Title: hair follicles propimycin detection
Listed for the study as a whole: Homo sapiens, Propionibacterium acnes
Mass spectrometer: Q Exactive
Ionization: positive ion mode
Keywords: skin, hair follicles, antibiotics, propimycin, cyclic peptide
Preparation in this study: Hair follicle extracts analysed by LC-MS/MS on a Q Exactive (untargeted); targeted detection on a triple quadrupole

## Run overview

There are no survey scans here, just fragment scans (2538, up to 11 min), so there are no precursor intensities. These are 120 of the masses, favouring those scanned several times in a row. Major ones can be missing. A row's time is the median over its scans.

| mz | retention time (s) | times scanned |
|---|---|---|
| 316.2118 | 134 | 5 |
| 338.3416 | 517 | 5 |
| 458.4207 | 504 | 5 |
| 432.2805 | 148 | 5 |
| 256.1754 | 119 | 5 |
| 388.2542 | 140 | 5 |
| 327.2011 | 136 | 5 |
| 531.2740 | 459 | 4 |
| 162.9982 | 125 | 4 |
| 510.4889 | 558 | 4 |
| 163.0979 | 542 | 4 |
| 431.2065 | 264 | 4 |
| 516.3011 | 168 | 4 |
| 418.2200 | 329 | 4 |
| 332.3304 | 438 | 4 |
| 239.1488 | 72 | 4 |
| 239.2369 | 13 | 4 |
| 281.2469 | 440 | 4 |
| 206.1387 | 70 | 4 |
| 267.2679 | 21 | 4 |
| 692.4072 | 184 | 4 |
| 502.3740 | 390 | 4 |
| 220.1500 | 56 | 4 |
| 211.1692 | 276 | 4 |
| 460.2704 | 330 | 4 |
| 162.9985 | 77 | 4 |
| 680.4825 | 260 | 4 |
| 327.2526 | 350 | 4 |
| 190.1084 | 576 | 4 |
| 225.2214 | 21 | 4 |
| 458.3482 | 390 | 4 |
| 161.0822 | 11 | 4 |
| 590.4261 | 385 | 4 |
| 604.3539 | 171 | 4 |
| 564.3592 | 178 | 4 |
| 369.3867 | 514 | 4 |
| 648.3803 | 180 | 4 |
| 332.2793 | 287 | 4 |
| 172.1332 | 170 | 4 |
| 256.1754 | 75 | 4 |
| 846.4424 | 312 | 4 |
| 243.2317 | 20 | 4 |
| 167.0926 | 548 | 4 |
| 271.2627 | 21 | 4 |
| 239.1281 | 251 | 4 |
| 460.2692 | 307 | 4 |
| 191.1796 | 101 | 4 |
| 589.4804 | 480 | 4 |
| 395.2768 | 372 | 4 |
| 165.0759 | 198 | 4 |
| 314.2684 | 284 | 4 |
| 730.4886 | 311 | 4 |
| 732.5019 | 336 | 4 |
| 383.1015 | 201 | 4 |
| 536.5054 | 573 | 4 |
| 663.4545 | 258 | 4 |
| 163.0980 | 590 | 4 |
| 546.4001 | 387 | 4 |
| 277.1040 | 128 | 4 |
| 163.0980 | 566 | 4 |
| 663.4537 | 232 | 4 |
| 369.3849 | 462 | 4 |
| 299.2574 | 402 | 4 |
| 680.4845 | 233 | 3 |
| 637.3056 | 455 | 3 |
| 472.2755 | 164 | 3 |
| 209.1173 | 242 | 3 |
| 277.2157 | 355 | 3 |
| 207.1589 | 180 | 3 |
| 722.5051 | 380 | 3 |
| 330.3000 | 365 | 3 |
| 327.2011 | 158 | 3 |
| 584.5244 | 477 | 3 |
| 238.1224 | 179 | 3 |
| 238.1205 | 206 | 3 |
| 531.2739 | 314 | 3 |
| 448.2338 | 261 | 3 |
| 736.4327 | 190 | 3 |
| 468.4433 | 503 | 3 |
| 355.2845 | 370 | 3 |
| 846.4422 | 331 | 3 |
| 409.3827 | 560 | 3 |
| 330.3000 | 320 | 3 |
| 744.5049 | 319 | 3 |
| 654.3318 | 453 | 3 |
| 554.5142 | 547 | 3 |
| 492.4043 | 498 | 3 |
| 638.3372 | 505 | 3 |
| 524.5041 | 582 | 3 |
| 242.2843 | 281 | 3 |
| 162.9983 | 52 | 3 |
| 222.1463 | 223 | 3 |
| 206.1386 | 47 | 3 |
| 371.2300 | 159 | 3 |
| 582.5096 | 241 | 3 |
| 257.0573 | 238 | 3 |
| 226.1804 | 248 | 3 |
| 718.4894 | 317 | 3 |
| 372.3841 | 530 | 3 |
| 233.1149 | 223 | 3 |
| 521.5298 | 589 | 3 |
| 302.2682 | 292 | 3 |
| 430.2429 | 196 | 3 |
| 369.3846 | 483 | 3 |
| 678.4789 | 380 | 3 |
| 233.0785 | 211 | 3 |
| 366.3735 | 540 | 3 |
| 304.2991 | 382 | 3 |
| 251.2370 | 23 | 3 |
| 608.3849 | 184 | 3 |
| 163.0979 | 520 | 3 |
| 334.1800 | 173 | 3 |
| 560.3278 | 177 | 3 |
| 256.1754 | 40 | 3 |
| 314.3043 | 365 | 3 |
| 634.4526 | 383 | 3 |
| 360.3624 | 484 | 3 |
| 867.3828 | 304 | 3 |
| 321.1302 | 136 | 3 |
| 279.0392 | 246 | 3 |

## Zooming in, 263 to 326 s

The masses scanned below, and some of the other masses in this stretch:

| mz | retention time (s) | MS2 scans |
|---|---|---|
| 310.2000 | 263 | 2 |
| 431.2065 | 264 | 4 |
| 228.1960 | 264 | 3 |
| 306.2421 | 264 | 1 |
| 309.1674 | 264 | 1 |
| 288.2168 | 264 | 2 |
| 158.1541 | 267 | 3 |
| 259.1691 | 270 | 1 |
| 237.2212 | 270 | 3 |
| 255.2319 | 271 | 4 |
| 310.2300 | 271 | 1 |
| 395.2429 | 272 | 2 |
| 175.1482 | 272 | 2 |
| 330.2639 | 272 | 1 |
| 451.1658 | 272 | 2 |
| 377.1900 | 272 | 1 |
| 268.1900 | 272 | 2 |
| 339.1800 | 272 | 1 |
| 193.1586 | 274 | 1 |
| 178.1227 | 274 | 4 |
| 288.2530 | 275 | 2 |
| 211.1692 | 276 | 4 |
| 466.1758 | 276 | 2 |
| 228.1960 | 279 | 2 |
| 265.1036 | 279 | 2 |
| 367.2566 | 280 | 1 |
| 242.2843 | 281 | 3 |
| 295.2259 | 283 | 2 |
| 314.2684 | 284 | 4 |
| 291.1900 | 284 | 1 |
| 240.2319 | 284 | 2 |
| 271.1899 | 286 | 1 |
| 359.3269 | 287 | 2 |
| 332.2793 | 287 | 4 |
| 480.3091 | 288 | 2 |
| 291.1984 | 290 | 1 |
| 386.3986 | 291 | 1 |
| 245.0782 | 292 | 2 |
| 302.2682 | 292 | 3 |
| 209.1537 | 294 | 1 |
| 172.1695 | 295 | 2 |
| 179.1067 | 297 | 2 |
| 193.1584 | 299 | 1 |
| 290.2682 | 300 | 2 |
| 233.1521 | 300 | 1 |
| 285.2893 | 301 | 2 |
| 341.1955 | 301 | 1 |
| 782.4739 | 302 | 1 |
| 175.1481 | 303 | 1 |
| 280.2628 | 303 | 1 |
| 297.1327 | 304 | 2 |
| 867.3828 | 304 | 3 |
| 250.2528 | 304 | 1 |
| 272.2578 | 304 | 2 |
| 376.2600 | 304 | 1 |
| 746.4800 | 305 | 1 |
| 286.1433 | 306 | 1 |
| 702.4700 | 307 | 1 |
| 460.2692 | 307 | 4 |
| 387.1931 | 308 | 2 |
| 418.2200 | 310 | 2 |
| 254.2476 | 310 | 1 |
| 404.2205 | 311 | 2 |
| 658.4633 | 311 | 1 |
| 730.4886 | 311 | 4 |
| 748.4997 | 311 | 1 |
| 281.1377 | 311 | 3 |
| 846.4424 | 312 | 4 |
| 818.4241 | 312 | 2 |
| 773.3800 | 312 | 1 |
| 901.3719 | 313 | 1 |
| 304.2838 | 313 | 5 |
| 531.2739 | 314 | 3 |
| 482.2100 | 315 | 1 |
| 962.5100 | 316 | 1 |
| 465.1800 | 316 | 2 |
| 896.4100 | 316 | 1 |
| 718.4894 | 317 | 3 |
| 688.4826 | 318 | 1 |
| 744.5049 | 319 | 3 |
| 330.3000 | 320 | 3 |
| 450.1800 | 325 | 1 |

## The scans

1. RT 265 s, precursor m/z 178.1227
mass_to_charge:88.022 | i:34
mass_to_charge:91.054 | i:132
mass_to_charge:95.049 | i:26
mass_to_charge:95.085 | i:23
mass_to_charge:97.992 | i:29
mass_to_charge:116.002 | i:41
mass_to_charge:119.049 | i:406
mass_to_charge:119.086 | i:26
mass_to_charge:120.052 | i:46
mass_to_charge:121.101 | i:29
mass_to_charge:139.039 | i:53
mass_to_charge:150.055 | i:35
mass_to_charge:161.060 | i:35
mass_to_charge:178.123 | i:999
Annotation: Composition C11H16NO+; not identified further. Confidence 0.99.
Annotated peaks: 91.054 C7H7+ loss of C4H9NO; 95.049 C6H7O+ loss of C5H9N; 95.085 C7H11+ loss of C4H5NO; 119.049 C8H7O+ loss of C3H9N; 119.086 C9H11+ loss of C2H5NO; 178.123 C11H16NO+ (precursor)

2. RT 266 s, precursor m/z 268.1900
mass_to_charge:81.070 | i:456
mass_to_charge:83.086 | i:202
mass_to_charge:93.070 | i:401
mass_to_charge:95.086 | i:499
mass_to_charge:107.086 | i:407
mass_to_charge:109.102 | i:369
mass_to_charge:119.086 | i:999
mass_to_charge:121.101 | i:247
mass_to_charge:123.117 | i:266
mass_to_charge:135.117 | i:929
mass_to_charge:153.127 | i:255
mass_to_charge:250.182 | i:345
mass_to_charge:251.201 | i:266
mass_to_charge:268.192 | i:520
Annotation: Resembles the [M+H]+ spectrum of FA 15:1 amide of glycine (m/z 298.2377); the precursor differs by -C2H6. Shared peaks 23, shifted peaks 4. Likely C15H25NO3, observed as [M+H]+. The scaffold is a hypothesis.
Annotated peaks: 81.070 C6H9+; 83.086 C6H11+; 93.070 C7H9+; 95.086 C7H11+; 107.086 C8H11+; 119.086 C9H11+; 153.127 C10H17O+; 268.192 C15H26NO3+ (precursor)

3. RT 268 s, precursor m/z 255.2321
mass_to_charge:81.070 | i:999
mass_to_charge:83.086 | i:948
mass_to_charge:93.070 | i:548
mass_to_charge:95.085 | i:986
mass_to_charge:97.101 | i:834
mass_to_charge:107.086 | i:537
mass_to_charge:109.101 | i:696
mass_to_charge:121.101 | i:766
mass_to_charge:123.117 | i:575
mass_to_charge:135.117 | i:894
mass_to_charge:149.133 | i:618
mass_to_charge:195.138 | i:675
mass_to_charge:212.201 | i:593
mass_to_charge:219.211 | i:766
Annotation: Composition C16H31O2+; not identified further. Confidence 1.00.
Annotated peaks: 81.070 C6H9+; 83.086 C6H11+; 93.070 C7H9+; 95.085 C7H11+; 97.101 C7H13+; 107.086 C8H11+; 109.101 C8H13+; 219.211 C16H27+ loss of 2 H2O

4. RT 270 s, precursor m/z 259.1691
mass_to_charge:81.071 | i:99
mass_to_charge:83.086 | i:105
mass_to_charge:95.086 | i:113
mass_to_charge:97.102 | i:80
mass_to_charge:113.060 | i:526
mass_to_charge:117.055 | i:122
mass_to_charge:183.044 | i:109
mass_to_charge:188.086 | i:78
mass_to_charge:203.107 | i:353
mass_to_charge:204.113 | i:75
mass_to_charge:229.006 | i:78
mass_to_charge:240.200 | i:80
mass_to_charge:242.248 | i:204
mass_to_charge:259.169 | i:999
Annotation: Tentative composition C17H23O2+. This scan alone may not settle the call. Confidence 0.81.
Annotated peaks: 81.071 C6H9+; 83.086 C6H11+; 95.086 C7H11+; 113.060 C6H9O2+; 203.107 C13H15O2+ loss of C4H8; 259.169 C17H23O2+ (precursor)

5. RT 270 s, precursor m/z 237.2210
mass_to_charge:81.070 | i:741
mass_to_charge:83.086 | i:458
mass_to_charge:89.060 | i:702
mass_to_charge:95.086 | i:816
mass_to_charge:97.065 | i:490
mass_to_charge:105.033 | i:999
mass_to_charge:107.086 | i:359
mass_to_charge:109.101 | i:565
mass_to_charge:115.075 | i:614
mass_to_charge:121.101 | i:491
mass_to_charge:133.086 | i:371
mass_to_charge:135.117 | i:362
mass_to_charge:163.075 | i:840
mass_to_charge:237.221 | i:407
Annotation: Composition C16H29O+; not identified further.

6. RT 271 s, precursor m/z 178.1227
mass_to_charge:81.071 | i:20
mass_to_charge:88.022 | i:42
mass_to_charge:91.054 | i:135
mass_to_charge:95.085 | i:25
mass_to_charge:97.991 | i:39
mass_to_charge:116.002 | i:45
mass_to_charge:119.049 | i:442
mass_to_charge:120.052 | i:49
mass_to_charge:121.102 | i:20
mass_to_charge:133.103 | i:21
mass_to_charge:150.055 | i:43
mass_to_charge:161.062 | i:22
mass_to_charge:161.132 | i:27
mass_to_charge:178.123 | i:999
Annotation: Composition C11H16NO+; not identified further. Confidence 1.00.
Annotated peaks: 81.071 C6H9+ loss of C5H7NO; 91.054 C7H7+ loss of C4H9NO; 95.085 C7H11+ loss of C4H5NO; 119.049 C8H7O+ loss of C3H9N; 178.123 C11H16NO+ (precursor)

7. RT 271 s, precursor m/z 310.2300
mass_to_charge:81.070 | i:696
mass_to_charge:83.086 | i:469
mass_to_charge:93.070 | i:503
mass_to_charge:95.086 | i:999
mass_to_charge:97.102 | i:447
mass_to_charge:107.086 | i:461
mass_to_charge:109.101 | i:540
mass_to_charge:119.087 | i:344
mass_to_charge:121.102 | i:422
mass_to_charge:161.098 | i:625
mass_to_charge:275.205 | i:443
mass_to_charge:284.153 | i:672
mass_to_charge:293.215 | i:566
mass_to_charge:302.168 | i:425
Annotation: Small ions: 109.101 C8H13+, 107.086 C8H11+, 97.102 C7H13+, 95.086 C7H11+, 93.070 C7H9+, 83.086 C6H11+, 81.070 C6H9+.

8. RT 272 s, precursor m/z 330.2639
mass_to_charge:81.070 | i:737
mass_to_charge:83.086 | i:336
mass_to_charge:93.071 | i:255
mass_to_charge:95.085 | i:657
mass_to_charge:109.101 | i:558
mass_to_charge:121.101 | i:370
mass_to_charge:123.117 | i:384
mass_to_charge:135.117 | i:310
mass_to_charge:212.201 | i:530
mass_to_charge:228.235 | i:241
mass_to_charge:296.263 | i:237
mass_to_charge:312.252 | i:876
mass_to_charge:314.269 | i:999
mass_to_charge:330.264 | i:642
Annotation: Composition C18H36NO4+; not identified further. Confidence 1.00.
Annotated peaks: 81.070 C6H9+; 83.086 C6H11+; 93.071 C7H9+; 95.085 C7H11+; 109.101 C8H13+; 212.201 C13H26NO+; 312.252 C18H34NO3+ loss of H2O; 330.264 C18H36NO4+ (precursor)

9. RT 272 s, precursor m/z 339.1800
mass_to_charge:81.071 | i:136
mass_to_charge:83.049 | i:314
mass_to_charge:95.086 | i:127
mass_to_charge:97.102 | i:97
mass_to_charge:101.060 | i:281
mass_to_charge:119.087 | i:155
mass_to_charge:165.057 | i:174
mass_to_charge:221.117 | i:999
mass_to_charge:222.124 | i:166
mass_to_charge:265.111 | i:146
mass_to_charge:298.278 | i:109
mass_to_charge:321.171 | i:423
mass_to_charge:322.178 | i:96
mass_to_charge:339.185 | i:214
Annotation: Tentative composition C18H27O6+. This spectrum alone may not be enough to confirm it. Confidence 0.56.
Structure candidates for C18H26O6 [M+H]+, most likely first: 16% bis(3-hydroxy-2,2-dimethylpropyl) benzene-1,4-dicarboxylate, CC(C)(CO)COC(=O)c1ccc(C(=O)OCC(C)(C)CO)cc1; 10% bis(5-hydroxypentyl) benzene-1,4-dicarboxylate, O=C(OCCCCCO)c1ccc(C(=O)OCCCCCO)cc1; 74% none of these
Annotated peaks: 81.071 C6H9+; 83.049 C5H7O+; 95.086 C7H11+; 97.102 C7H13+; 101.060 C5H9O2+; 221.117 C13H17O3+; 222.124 C13H18O3+•; 321.171 C18H25O5+ loss of H2O

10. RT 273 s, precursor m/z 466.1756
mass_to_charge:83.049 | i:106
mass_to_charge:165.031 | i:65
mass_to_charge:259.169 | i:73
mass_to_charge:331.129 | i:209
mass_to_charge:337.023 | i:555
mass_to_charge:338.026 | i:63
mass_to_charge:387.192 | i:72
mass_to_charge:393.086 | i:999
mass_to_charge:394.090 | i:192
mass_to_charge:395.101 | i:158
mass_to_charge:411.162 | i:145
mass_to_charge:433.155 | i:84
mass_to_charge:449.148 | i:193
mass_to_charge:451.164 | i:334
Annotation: Losses from the precursor: NH3 to 449.148. Small ions: 83.049 C5H7O+.

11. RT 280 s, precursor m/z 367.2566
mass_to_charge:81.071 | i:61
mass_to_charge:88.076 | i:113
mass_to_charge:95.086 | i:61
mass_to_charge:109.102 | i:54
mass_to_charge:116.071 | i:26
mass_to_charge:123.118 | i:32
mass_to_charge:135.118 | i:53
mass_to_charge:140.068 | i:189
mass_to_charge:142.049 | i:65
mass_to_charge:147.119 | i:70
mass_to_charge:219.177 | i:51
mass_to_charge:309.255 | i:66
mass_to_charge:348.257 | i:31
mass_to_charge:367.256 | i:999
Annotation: Small ions: 142.049 C6H8NO3+, 116.071 C5H10NO2+, 95.086 C7H11+, 88.076 C4H10NO+, 81.071 C6H9+.

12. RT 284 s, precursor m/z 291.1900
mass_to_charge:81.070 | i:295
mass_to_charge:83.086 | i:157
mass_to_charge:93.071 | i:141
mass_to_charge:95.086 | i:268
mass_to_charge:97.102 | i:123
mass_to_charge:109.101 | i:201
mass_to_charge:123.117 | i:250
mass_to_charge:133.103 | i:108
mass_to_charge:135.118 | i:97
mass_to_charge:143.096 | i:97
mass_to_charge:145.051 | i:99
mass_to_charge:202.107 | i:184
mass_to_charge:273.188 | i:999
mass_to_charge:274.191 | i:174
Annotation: Small ions: 109.101 C8H13+, 95.086 C7H11+, 83.086 C6H11+, 81.070 C6H9+.

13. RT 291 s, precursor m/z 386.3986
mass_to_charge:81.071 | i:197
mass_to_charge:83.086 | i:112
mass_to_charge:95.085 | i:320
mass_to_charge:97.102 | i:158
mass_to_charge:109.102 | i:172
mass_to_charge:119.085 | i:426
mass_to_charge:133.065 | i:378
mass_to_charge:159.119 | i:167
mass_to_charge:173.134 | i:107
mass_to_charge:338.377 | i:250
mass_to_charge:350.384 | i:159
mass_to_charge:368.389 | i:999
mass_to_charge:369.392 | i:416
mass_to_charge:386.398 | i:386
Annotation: Likely formula C24H51NO2 ([M+H]+, ion C24H52NO2+). Confidence 0.82.
Annotated peaks: 81.071 C6H9+; 83.086 C6H11+; 95.085 C7H11+; 97.102 C7H13+; 338.377 C23H48N+ loss of CH4O2; 368.389 C24H50NO+ loss of H2O; 386.398 C24H52NO2+ (precursor)

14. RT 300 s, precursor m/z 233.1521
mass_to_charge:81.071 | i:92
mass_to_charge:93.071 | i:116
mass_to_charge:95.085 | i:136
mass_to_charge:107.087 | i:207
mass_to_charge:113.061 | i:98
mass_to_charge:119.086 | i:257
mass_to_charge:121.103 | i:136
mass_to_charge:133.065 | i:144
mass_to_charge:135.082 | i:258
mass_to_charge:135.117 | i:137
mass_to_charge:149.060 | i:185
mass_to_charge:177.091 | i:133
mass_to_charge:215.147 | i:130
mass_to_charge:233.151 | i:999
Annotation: Composition C13H22NaO2+; not identified further. This ion alone may not settle the call.

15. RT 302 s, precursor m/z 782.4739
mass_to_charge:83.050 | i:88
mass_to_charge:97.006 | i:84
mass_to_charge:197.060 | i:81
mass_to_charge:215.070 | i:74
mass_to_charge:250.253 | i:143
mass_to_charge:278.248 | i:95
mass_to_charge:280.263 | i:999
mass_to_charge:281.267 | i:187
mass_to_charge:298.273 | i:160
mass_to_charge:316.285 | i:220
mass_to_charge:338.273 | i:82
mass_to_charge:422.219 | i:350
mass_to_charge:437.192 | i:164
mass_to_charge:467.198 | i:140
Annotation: Small ions: 83.050 C5H7O+.

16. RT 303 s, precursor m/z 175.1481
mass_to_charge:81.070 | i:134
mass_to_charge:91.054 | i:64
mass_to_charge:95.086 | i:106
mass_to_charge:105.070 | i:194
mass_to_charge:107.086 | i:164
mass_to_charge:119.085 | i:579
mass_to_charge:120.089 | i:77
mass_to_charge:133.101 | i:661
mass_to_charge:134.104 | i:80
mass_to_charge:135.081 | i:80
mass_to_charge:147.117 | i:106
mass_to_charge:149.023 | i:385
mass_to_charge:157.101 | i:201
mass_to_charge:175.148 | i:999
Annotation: Composition C13H19+; not identified further. This ion alone may not settle the call. Confidence 0.98.
Annotated peaks: 81.070 C6H9+ loss of C7H10; 91.054 C7H7+ loss of C6H12; 95.086 C7H11+ loss of C6H8; 105.070 C8H9+ loss of C5H10; 107.086 C8H11+ loss of C5H8; 119.085 C9H11+ loss of C4H8; 133.101 C10H13+ loss of C3H6; 147.117 C11H15+ loss of C2H4; 175.148 C13H19+ (precursor)

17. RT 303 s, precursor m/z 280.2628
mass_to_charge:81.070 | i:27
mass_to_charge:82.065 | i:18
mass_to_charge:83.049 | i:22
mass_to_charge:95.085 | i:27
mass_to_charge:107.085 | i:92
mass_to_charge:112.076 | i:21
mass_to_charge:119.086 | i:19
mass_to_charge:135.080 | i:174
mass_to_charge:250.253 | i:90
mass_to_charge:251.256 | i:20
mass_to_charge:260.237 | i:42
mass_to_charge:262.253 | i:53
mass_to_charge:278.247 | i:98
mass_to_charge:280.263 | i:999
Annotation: Composition C18H34NO+; not identified further. Confidence 0.98.
Annotated peaks: 81.070 C6H9+; 82.065 C5H8N+; 83.049 C5H7O+; 95.085 C7H11+; 107.085 C8H11+; 112.076 C6H10NO+; 119.086 C9H11+; 135.080 C9H11O+; 250.253 C17H32N+ loss of CH2O; 262.253 C18H32N+ loss of H2O; 280.263 C18H34NO+ (precursor)

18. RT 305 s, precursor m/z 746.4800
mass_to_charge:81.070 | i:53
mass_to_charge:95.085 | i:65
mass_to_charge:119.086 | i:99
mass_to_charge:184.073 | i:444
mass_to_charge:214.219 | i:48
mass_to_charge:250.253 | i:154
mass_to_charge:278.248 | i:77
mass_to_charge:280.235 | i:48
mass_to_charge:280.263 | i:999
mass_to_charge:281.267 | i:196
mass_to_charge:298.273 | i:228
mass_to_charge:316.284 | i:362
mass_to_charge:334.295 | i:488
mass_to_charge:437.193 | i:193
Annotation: Small ions: 119.086 C9H11+, 95.085 C7H11+, 81.070 C6H9+.

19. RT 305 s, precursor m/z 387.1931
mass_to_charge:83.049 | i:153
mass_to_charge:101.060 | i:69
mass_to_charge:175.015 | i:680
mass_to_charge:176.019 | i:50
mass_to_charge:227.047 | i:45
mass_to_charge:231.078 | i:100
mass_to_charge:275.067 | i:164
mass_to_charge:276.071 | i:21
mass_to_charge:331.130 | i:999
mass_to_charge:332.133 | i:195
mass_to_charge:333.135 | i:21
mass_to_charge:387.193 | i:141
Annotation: Tentative composition C19H32O6P+. Confidence 0.66.
Structure candidates for C19H31O6P [M+H]+, most likely first: 18% CC(C)(C)c1ccc(OP2(=O)OCC(CO)(CO)CO2)c(C(C)(C)C)c1 (in silico); 82% none of these
Annotated peaks: 83.049 C5H7O+; 101.060 C5H9O2+; 175.015 C6H8O4P+; 227.047 C10H12O4P+; 231.078 C10H16O4P+; 275.067 C11H16O6P+; 331.130 C15H24O6P+ loss of C4H8; 387.193 C19H32O6P+ (precursor)

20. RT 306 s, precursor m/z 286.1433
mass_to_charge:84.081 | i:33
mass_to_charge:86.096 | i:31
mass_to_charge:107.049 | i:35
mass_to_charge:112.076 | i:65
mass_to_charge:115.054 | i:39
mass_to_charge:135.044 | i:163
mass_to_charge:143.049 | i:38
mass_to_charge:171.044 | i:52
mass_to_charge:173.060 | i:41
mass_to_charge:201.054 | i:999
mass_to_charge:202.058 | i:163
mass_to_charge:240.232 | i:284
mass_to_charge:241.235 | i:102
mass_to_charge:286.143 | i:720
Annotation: Level 3: C17H19NO3 | [M+H]+ | Piperine or isomer | O=C(C=CC=Cc1ccc2c(c1)OCO2)N1CCCCC1. Class: Alkaloids and derivatives.
Annotated peaks: 84.081 C5H10N+; 86.096 C5H12N+; 112.076 C6H10NO+; 115.054 C9H7+; 135.044 C8H7O2+; 143.049 C10H7O+; 171.044 C11H7O2+; 173.060 C11H9O2+; 201.054 C12H9O3+ loss of C5H11N; 286.143 C17H20NO3+ (precursor)

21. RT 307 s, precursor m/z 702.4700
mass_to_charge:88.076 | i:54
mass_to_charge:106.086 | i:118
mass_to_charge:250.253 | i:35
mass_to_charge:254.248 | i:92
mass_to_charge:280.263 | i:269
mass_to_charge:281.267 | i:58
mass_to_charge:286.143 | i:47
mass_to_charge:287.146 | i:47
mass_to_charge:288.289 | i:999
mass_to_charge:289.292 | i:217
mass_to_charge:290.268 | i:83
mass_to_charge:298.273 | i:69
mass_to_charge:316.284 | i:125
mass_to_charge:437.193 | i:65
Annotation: Small ions: 106.086 C4H12NO2+, 88.076 C4H10NO+.

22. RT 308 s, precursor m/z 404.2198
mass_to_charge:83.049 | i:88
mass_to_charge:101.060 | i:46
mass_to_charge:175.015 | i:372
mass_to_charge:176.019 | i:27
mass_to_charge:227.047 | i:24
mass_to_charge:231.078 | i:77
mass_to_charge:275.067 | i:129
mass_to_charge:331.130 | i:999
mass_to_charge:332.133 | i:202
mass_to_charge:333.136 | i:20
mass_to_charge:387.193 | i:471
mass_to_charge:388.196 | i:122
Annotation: Reads as metal adduct ion. Confidence 0.57.

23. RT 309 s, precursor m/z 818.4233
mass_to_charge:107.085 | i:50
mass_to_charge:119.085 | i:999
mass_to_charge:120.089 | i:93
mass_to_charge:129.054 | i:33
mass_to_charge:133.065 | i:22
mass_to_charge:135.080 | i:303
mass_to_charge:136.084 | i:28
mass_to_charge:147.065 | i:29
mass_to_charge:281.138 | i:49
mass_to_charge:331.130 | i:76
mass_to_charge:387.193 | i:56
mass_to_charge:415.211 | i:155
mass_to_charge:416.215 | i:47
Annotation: Small ions: 119.085 C9H11+, 107.085 C8H11+.

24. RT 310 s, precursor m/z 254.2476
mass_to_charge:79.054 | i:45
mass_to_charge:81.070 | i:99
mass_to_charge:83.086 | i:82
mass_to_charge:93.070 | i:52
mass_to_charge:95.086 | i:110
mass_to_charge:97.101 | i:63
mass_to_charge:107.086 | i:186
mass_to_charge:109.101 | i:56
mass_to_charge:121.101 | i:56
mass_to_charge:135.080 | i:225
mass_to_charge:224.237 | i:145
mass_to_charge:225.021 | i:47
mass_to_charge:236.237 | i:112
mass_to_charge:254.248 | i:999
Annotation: Composition C16H32NO+; not identified further. Confidence 0.98.
Annotated peaks: 79.054 C6H7+; 81.070 C6H9+; 83.086 C6H11+; 93.070 C7H9+; 95.086 C7H11+; 97.101 C7H13+; 107.086 C8H11+; 109.101 C8H13+; 224.237 C15H30N+ loss of CH2O; 236.237 C16H30N+ loss of H2O; 254.248 C16H32NO+ (precursor)

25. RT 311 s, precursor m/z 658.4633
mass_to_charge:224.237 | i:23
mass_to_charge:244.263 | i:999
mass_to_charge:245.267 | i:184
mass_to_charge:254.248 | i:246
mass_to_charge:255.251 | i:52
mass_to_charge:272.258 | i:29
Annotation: Formula candidates: C46H60NO2+ 0.14.

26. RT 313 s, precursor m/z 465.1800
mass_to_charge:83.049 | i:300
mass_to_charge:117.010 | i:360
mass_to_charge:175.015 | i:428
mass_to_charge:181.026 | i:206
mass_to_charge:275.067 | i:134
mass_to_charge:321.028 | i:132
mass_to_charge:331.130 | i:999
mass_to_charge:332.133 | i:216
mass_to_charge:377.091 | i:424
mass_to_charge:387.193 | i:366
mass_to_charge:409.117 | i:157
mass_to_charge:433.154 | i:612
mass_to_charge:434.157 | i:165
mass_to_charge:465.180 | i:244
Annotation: Tentative composition C20H35O8P2+. This ion alone may not settle the call. Confidence 0.69.
Annotated peaks: 83.049 C5H7O+; 175.015 C6H8O4P+; 181.026 C5H10O5P+; 321.028 C11H15O7P2+; 377.091 C15H23O7P2+ loss of C5H12O; 409.117 C16H27O8P2+ loss of C4H8; 433.154 C19H31O7P2+ loss of CH4O; 465.180 C20H35O8P2+ (precursor)

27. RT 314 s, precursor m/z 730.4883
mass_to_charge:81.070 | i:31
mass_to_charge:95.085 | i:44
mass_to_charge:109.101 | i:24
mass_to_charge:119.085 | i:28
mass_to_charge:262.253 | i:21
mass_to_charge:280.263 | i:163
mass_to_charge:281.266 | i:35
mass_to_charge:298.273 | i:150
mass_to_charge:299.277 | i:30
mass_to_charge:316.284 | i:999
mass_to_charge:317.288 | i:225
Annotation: Formula candidates: C39H72NO9S+ 0.15.

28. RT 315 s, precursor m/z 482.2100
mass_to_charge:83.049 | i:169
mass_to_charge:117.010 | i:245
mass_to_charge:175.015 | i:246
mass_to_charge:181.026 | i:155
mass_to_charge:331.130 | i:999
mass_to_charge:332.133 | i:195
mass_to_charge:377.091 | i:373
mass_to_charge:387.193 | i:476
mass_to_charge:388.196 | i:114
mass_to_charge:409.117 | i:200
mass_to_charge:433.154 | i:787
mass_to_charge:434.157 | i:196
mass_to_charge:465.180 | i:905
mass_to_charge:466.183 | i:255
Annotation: Tentative composition C20H38NO8P2+.

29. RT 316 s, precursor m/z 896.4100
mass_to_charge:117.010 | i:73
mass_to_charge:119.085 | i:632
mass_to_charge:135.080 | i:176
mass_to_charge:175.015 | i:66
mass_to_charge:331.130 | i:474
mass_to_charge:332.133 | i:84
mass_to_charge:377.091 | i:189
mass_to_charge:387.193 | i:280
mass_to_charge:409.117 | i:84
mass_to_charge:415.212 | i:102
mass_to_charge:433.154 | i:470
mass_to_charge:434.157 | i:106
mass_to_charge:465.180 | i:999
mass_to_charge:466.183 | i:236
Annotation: Small ions: 119.085 C9H11+.

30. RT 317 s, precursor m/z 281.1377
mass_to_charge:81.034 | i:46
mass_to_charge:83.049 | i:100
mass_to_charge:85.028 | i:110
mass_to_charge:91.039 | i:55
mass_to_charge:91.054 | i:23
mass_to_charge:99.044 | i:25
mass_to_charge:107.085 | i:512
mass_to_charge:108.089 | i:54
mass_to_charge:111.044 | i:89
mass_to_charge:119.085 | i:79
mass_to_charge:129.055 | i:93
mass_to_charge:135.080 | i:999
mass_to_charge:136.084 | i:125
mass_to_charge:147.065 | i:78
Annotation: Composition C15H21O5+; not identified further. Confidence 0.99.
Structure candidates for C15H22O6 [M+H-H2O]+, most likely first: 9% Cc1ccc(C2OC(CO)C(O)C(C(O)CO)O2)cc1C; 5% Cc1ccc(C2OCC(O)C(C(O)C(O)CO)O2)c(C)c1; 86% none of these
Annotated peaks: 81.034 C5H5O+; 83.049 C5H7O+; 85.028 C4H5O2+; 91.039 C3H7O3+; 107.085 C8H11+; 111.044 C6H7O2+; 119.085 C9H11+; 129.055 C6H9O3+; 135.080 C9H11O+; 147.065 C6H11O4+

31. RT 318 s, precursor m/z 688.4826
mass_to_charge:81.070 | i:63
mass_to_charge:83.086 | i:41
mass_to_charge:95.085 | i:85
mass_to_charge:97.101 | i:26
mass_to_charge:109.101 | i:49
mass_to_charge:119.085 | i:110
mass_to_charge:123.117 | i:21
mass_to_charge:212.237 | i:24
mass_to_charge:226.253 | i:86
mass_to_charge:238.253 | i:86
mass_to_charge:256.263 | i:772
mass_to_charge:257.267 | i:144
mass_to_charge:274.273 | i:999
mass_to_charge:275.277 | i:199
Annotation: Small ions: 119.085 C9H11+, 95.085 C7H11+, 81.070 C6H9+. Formula candidates: C33H70NO13+ 0.14.

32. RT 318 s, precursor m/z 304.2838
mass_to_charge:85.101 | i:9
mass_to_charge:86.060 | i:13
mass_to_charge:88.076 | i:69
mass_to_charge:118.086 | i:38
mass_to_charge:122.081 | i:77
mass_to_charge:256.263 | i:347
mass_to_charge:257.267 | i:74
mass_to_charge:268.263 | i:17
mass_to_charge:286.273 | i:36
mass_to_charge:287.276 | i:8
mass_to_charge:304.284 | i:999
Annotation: Composition C17H38NO3+; not identified further. Confidence 1.00. Class: Organonitrogen compounds.
Annotated peaks: 88.076 C4H10NO+; 118.086 C5H12NO2+; 122.081 C4H12NO3+; 256.263 C16H34NO+ loss of CH4O2; 268.263 C17H34NO+ loss of 2 H2O; 286.273 C17H36NO2+ loss of H2O; 304.284 C17H38NO3+ (precursor)

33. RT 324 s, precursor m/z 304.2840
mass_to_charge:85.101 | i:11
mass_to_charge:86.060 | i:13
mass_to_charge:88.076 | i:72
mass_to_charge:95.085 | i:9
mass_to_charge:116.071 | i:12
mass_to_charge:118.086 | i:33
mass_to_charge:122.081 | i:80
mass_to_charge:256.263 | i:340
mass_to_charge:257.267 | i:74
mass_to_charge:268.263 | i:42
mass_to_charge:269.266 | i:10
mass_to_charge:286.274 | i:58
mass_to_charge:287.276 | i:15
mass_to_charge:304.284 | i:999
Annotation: Composition C17H38NO3+; not identified further. Confidence 1.00. Class: Organonitrogen compounds.
Annotated peaks: 88.076 C4H10NO+; 118.086 C5H12NO2+; 122.081 C4H12NO3+; 256.263 C16H34NO+ loss of CH4O2; 268.263 C17H34NO+ loss of 2 H2O; 286.274 C17H36NO2+ loss of H2O; 304.284 C17H38NO3+ (precursor)

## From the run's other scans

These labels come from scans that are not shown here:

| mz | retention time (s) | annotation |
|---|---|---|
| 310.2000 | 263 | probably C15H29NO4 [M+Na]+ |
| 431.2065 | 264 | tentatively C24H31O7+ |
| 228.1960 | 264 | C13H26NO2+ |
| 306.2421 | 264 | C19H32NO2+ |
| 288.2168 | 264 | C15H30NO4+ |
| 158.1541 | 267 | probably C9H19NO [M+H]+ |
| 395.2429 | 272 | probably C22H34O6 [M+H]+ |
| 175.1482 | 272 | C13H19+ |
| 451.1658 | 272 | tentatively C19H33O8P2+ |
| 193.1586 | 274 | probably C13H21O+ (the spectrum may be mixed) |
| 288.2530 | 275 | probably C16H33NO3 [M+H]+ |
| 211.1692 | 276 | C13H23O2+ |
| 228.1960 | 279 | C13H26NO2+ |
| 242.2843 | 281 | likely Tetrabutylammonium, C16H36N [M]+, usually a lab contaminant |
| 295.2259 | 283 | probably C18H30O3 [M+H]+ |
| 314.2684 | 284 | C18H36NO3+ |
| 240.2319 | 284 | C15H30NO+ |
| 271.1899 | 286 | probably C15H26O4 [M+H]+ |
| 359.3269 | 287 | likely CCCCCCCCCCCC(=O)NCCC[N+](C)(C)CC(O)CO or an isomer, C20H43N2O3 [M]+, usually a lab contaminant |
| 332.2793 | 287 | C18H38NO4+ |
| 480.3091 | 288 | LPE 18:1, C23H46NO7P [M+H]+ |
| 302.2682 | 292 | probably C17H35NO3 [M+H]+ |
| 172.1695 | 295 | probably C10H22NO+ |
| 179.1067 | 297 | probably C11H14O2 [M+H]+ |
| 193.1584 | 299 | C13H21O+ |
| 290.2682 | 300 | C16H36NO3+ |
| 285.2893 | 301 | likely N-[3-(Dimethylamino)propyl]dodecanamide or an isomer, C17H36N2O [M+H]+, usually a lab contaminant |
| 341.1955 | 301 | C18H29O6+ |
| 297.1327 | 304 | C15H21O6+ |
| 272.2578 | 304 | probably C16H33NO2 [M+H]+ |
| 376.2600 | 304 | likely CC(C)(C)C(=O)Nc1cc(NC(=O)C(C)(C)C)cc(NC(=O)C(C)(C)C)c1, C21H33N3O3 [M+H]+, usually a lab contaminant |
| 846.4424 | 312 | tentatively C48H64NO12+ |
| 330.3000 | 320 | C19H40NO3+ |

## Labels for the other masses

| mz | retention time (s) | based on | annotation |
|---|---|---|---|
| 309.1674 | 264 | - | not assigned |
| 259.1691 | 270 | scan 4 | tentatively C17H23O2+ |
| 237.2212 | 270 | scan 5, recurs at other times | probably C16H29O+ (perhaps background, or a peak's tail) |
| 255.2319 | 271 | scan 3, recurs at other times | C16H31O2+ (perhaps background, or a peak's tail) |
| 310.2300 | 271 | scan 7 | not assigned |
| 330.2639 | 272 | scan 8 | C18H36NO4+ |
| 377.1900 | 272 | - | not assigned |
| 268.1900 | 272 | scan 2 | probably C15H25NO3 [M+H]+ |
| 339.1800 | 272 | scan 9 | tentatively C18H27O6+ |
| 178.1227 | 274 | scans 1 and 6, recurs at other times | C11H16NO+ (perhaps background, or a peak's tail) |
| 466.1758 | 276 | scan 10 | not assigned |
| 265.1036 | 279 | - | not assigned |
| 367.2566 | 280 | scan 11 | not assigned |
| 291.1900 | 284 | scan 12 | not assigned |
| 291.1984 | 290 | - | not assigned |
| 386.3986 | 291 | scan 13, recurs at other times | probably C24H51NO2 [M+H]+ (perhaps background, or a peak's tail) |
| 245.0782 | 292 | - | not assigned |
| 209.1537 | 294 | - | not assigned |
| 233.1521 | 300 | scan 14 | probably C13H22NaO2+ |
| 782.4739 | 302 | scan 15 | not assigned |
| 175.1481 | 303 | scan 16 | probably C13H19+ |
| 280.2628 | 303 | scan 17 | C18H34NO+ |
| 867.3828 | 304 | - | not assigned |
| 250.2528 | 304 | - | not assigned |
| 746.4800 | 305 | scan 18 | not assigned |
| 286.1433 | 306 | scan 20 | tentatively Piperine or an isomer, C17H19NO3 [M+H]+ |
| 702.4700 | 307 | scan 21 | not assigned |
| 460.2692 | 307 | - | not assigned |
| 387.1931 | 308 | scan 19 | tentatively C19H32O6P+ |
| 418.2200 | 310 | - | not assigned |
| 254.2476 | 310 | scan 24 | C16H32NO+ |
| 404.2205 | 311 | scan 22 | probably a metal adduct ion |
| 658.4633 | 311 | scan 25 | not assigned |
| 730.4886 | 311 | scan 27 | not assigned |
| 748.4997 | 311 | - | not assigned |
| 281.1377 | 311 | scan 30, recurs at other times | C15H21O5+ (perhaps background, or a peak's tail) |
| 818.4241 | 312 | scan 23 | not assigned |
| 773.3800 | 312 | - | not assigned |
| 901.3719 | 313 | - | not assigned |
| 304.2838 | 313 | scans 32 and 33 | C17H38NO3+ |
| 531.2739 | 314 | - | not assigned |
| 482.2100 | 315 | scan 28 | tentatively C20H38NO8P2+ |
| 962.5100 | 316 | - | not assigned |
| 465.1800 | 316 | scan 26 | tentatively C20H35O8P2+ |
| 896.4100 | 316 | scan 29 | not assigned |
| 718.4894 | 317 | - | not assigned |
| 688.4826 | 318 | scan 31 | not assigned |
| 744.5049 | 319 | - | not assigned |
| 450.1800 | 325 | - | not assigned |